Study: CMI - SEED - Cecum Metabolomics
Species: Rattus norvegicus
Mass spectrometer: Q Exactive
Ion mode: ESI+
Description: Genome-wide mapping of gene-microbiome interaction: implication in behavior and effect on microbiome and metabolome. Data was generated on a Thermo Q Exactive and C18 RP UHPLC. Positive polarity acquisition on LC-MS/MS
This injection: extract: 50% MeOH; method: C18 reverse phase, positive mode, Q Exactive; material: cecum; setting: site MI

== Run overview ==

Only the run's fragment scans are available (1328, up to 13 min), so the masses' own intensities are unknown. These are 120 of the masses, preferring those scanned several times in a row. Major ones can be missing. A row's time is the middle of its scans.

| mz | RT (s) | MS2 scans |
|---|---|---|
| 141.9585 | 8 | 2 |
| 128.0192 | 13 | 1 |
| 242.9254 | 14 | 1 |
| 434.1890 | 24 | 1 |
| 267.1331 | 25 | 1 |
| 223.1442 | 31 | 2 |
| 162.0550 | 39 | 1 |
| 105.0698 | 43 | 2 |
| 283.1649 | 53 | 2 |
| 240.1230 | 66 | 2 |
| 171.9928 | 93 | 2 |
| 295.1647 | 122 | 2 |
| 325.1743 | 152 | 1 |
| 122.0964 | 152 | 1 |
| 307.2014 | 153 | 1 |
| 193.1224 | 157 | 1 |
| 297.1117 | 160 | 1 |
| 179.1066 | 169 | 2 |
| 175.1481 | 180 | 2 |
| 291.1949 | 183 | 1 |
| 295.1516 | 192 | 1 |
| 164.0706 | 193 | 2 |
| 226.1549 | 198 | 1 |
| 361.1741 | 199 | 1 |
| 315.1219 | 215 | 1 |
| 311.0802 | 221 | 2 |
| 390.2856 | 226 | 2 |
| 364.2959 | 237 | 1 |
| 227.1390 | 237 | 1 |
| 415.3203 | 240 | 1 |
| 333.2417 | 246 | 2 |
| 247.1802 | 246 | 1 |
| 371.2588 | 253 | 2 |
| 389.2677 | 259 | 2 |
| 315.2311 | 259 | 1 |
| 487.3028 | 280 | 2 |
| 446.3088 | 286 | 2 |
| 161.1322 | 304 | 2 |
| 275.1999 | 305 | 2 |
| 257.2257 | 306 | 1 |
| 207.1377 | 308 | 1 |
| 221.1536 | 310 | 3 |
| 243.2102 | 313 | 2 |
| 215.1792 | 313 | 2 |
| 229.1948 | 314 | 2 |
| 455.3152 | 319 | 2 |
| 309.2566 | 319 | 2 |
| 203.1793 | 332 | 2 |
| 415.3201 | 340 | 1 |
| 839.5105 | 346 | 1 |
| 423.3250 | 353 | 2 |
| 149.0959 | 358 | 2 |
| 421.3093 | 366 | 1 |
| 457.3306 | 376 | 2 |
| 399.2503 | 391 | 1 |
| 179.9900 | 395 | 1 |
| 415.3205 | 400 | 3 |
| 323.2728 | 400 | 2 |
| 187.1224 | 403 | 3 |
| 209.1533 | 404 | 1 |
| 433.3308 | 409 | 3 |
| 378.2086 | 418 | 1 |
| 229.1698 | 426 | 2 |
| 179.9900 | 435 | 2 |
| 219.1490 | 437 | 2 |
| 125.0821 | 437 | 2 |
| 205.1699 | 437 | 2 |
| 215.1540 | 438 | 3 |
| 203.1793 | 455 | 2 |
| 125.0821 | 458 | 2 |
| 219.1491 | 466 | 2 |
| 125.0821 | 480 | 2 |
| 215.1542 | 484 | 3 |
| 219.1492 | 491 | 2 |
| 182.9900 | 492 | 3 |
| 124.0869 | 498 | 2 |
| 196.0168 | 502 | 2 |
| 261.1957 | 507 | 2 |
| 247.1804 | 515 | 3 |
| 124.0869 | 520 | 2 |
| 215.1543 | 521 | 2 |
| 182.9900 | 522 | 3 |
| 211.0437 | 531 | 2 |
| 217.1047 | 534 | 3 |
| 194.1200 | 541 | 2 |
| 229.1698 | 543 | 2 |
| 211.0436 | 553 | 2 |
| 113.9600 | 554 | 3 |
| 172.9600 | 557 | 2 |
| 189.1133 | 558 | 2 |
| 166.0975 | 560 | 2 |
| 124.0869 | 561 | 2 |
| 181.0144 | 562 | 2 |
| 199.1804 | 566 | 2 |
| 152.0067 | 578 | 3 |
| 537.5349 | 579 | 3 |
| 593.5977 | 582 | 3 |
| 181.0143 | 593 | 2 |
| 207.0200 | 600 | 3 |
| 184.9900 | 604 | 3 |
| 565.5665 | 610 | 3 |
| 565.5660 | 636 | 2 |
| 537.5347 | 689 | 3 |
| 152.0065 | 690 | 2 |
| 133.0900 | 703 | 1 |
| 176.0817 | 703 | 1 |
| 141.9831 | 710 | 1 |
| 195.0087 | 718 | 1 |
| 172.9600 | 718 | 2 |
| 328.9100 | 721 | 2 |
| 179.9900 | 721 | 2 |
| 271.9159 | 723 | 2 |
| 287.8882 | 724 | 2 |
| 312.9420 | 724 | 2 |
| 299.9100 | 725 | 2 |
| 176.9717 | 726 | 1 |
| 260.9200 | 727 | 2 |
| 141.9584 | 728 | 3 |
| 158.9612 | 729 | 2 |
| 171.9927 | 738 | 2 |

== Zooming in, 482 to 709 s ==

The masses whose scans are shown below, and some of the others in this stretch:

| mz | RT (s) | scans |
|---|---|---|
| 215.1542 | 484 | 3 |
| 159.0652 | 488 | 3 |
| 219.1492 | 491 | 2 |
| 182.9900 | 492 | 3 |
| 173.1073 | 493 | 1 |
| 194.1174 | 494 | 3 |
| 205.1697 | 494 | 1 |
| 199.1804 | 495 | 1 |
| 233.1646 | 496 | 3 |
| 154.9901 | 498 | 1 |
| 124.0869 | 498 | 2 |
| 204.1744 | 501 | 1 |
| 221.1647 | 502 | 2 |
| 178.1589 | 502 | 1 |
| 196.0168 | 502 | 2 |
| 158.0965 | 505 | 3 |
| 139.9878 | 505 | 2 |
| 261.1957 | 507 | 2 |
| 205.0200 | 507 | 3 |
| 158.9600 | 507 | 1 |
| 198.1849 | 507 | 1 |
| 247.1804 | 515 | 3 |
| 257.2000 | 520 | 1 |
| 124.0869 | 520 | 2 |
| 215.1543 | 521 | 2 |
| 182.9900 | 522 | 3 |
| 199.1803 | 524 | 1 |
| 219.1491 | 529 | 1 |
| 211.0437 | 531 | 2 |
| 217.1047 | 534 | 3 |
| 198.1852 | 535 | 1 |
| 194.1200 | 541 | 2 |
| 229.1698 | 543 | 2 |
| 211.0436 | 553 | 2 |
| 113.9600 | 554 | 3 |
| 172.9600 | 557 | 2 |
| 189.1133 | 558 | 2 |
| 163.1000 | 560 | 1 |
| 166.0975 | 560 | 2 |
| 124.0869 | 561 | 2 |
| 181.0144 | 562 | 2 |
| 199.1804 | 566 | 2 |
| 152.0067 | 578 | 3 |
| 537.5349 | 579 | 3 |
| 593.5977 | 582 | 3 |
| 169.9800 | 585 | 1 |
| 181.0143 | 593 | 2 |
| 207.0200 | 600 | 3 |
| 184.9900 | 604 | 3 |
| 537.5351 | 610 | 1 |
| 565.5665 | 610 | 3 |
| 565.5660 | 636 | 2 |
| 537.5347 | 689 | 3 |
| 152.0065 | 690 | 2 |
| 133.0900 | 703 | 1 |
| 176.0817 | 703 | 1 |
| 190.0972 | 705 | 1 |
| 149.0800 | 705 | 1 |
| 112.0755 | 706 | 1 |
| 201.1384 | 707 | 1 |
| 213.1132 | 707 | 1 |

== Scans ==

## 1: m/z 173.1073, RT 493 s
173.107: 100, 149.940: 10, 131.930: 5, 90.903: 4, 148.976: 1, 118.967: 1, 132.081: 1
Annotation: Likely inorganic or metal-containing ion.

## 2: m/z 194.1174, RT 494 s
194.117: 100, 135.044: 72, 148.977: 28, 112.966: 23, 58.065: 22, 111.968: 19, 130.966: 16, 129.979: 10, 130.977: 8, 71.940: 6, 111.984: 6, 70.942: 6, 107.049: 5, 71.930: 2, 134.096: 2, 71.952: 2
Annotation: Ion C11H16NO2+, likely [M]+ of C11H16NO2; structure open.

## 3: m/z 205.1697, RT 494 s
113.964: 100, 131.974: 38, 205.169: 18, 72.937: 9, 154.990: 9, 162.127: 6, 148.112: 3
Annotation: Tentative composition C13H21N2+. The call may need more than this one scan. Much of the strong signal is not assigned to this ion.

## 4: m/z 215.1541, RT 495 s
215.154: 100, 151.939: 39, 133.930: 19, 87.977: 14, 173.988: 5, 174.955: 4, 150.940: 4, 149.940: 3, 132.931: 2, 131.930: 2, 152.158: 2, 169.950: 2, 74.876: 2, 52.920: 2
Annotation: Likely inorganic or metal-containing ion.

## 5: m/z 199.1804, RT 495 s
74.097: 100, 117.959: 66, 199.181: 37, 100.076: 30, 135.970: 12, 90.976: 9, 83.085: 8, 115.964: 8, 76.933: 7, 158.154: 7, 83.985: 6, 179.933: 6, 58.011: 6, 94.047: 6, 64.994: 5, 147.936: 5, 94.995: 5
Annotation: Ion C11H23N2O+, likely [M+H]+ of C11H22N2O; structure open.
Peak formulas, by exact mass: 74.097 = C4H12N+; 83.085 = C6H11+; 100.076 = C5H10NO+; 158.154 = C9H20NO+; 199.181 = C11H23N2O+ (precursor)
Ranked candidates for C11H22N2O [M+H]+: 49% 3-cyclohexyl-1,1-diethylurea, CCN(CC)C(=O)NC1CCCCC1; 51% something else

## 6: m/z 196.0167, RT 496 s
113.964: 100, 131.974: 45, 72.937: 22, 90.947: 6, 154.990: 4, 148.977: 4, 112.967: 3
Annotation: Likely inorganic or metal-containing ion.

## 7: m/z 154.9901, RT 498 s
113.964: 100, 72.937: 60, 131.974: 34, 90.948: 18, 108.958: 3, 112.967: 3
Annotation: Likely inorganic or metal-containing ion.

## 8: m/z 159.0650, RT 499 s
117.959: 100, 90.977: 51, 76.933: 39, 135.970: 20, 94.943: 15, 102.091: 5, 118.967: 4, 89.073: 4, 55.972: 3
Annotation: Likely inorganic or metal-containing ion.

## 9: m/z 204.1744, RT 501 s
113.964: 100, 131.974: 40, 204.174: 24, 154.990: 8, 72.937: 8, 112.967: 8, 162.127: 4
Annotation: Tentative composition C14H22N+. The call may need more than this one scan. Much of the strong signal is not assigned to this ion.

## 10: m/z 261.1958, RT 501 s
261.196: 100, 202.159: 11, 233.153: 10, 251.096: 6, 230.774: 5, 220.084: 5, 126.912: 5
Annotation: Ion C16H25N2O+, likely [M+H]+ of C16H24N2O; structure open.

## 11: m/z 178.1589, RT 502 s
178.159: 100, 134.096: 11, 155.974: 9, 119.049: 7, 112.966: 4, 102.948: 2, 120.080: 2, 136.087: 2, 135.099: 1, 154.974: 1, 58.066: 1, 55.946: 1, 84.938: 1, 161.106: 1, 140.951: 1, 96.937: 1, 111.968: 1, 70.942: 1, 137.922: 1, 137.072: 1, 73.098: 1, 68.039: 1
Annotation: Tentative composition C12H20N+.

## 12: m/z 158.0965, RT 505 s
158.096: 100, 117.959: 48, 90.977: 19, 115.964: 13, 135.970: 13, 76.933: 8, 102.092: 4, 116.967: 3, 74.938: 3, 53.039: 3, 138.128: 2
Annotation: Likely inorganic or metal-containing ion.

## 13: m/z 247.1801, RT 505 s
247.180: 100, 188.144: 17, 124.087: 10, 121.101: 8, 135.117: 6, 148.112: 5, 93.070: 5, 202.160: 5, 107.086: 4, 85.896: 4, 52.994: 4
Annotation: Tentative composition C15H23N2O+.
Peak formulas, by exact mass: 93.070 = C7H9+; 107.086 = C8H11+; 121.101 = C9H13+; 135.117 = C10H15+; 148.112 = C10H14N+; 188.144 = C13H18N+; 247.180 = C15H23N2O+ (precursor)
Ranked candidates for C15H22N2O [M+H]+: 17% 3-(2-adamantyl)-3-cyano-N-methylpropanamide, CNC(=O)CC(C#N)C1C2CC3CC(C2)CC1C3; 6% 3-(3,5-dimethyl-1-adamantyl)-1,2-oxazol-5-amine, CC12CC3CC(C)(C1)CC(c1cc(N)on1)(C3)C2; 77% something else

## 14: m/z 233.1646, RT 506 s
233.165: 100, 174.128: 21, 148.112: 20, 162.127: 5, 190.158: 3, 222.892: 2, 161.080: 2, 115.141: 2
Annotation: Ion C14H21N2O+, likely [M+H]+ of C14H20N2O; structure open.
Peak formulas, by exact mass: 148.112 = C10H14N+; 162.127 = C11H16N+; 174.128 = C12H16N+; 190.158 = C13H20N+; 233.165 = C14H21N2O+ (precursor)

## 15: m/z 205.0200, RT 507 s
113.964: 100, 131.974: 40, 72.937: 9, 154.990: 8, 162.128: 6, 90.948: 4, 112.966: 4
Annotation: Likely inorganic or metal-containing ion.

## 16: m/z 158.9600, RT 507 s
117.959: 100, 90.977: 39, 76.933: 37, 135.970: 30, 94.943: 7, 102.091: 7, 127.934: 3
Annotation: Likely inorganic or metal-containing ion.

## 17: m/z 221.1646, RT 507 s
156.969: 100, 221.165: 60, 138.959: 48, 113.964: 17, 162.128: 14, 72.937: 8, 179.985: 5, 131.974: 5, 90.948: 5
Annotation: Likely inorganic or metal-containing ion.

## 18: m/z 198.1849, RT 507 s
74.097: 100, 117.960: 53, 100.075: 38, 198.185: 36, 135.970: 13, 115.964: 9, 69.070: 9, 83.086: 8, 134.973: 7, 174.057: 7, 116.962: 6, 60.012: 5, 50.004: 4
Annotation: Ion C12H24NO+, likely [M+H]+ of C12H23NO; structure open.
Peak formulas, by exact mass: 69.070 = C5H9+; 74.097 = C4H12N+; 83.086 = C6H11+; 100.075 = C5H10NO+; 198.185 = C12H24NO+ (precursor)

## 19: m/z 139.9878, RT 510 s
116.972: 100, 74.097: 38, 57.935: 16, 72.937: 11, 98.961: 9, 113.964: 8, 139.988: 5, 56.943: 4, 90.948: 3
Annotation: Likely inorganic or metal-containing ion.

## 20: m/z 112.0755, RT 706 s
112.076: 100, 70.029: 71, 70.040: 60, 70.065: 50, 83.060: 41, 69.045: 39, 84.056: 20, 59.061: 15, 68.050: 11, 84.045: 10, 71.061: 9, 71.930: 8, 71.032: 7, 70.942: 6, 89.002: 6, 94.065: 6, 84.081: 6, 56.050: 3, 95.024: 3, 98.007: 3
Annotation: Ion C6H10NO+, likely [M+H]+ of C6H9NO; structure open.

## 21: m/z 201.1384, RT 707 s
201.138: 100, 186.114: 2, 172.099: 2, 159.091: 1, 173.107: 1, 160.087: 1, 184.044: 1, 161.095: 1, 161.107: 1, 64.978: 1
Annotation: Ion C13H17N2+, likely [M+H]+ of C13H16N2; structure open.
Peak formulas, by exact mass: 159.091 = C10H11N2+; 161.107 = C10H13N2+; 172.099 = C11H12N2+•; 173.107 = C11H13N2+; 186.114 = C12H14N2+•; 201.138 = C13H17N2+ (precursor)
Ranked candidates for C13H16N2 [M+H]+: 12% 2-ethyl-1,3-dimethylquinolin-4(1H)-imine, CCc1c(C)c(=N)c2ccccc2n1C; 88% something else

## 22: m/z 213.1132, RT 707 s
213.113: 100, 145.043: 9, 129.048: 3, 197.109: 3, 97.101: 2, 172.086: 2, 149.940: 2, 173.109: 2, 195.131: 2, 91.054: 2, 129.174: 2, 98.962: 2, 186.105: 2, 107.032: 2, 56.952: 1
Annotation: Tentative composition C12H13N4+. This scan alone may not settle the call.

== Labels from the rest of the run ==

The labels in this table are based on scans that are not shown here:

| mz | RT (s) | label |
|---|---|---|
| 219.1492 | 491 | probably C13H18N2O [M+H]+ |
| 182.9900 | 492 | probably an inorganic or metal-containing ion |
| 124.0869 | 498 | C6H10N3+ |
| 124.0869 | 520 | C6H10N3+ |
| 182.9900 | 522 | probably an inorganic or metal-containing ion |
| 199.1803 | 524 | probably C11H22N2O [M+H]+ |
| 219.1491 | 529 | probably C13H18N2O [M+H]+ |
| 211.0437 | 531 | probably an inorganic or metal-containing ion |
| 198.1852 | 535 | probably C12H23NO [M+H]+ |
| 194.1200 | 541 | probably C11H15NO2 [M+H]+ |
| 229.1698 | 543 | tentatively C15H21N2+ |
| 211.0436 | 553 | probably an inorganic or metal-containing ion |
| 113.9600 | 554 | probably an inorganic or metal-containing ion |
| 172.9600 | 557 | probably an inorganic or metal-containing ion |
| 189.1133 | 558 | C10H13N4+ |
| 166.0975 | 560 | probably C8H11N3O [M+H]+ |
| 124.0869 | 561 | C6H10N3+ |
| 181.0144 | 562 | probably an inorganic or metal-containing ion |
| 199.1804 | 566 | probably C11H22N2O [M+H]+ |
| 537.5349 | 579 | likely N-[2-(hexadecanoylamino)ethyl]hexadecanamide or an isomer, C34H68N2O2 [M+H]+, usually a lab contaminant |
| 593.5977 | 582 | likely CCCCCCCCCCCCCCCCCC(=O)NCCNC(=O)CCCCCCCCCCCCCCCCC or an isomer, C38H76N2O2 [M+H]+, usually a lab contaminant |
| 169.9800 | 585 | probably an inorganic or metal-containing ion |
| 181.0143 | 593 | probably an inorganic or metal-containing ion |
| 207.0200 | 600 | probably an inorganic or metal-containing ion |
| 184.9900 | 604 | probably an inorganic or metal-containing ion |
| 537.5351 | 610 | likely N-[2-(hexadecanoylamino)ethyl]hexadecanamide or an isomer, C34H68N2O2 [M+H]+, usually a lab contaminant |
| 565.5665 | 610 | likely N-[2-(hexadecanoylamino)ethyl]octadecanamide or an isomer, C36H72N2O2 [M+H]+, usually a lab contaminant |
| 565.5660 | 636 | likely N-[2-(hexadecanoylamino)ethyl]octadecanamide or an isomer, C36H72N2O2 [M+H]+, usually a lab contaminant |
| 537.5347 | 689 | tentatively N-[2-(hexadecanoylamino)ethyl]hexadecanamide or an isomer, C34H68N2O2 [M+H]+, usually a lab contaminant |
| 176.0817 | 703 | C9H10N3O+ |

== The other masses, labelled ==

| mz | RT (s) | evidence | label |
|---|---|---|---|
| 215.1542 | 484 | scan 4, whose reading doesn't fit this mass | unknown |
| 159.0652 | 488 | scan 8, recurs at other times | probably an inorganic or metal-containing ion (perhaps background, or a peak's tail) |
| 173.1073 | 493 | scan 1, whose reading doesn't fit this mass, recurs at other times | unknown (perhaps background, or a peak's tail) |
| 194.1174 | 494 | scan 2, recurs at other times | probably C11H16NO2 [M]+ (perhaps background, or a peak's tail) |
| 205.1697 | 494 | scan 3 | tentatively C13H21N2+ (the spectrum may be mixed) |
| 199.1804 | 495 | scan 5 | probably C11H22N2O [M+H]+ |
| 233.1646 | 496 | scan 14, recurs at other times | probably C14H20N2O [M+H]+ (perhaps background, or a peak's tail) |
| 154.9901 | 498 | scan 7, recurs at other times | probably an inorganic or metal-containing ion (perhaps background, or a peak's tail) |
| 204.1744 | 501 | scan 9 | tentatively C14H22N+ (the spectrum may be mixed) |
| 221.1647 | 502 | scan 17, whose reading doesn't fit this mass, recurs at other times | unknown (perhaps background, or a peak's tail) |
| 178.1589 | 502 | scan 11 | tentatively C12H20N+ |
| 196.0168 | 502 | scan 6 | probably an inorganic or metal-containing ion |
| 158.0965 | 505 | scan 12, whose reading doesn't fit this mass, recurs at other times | unknown (perhaps background, or a peak's tail) |
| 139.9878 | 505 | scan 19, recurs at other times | probably an inorganic or metal-containing ion (perhaps background, or a peak's tail) |
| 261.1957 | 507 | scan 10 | probably C16H24N2O [M+H]+ |
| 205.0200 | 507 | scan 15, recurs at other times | probably an inorganic or metal-containing ion (perhaps background, or a peak's tail) |
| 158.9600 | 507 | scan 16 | probably an inorganic or metal-containing ion |
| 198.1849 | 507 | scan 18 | probably C12H23NO [M+H]+ |
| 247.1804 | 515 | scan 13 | tentatively C15H23N2O+ |
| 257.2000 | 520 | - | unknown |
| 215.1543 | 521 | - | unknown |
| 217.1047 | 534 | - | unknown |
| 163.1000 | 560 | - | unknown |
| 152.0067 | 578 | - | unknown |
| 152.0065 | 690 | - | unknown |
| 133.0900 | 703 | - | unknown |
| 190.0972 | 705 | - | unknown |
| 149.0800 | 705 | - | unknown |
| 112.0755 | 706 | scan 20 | probably C6H9NO [M+H]+ |
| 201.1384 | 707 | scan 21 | probably C13H16N2 [M+H]+ |
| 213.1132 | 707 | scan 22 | tentatively C12H13N4+ |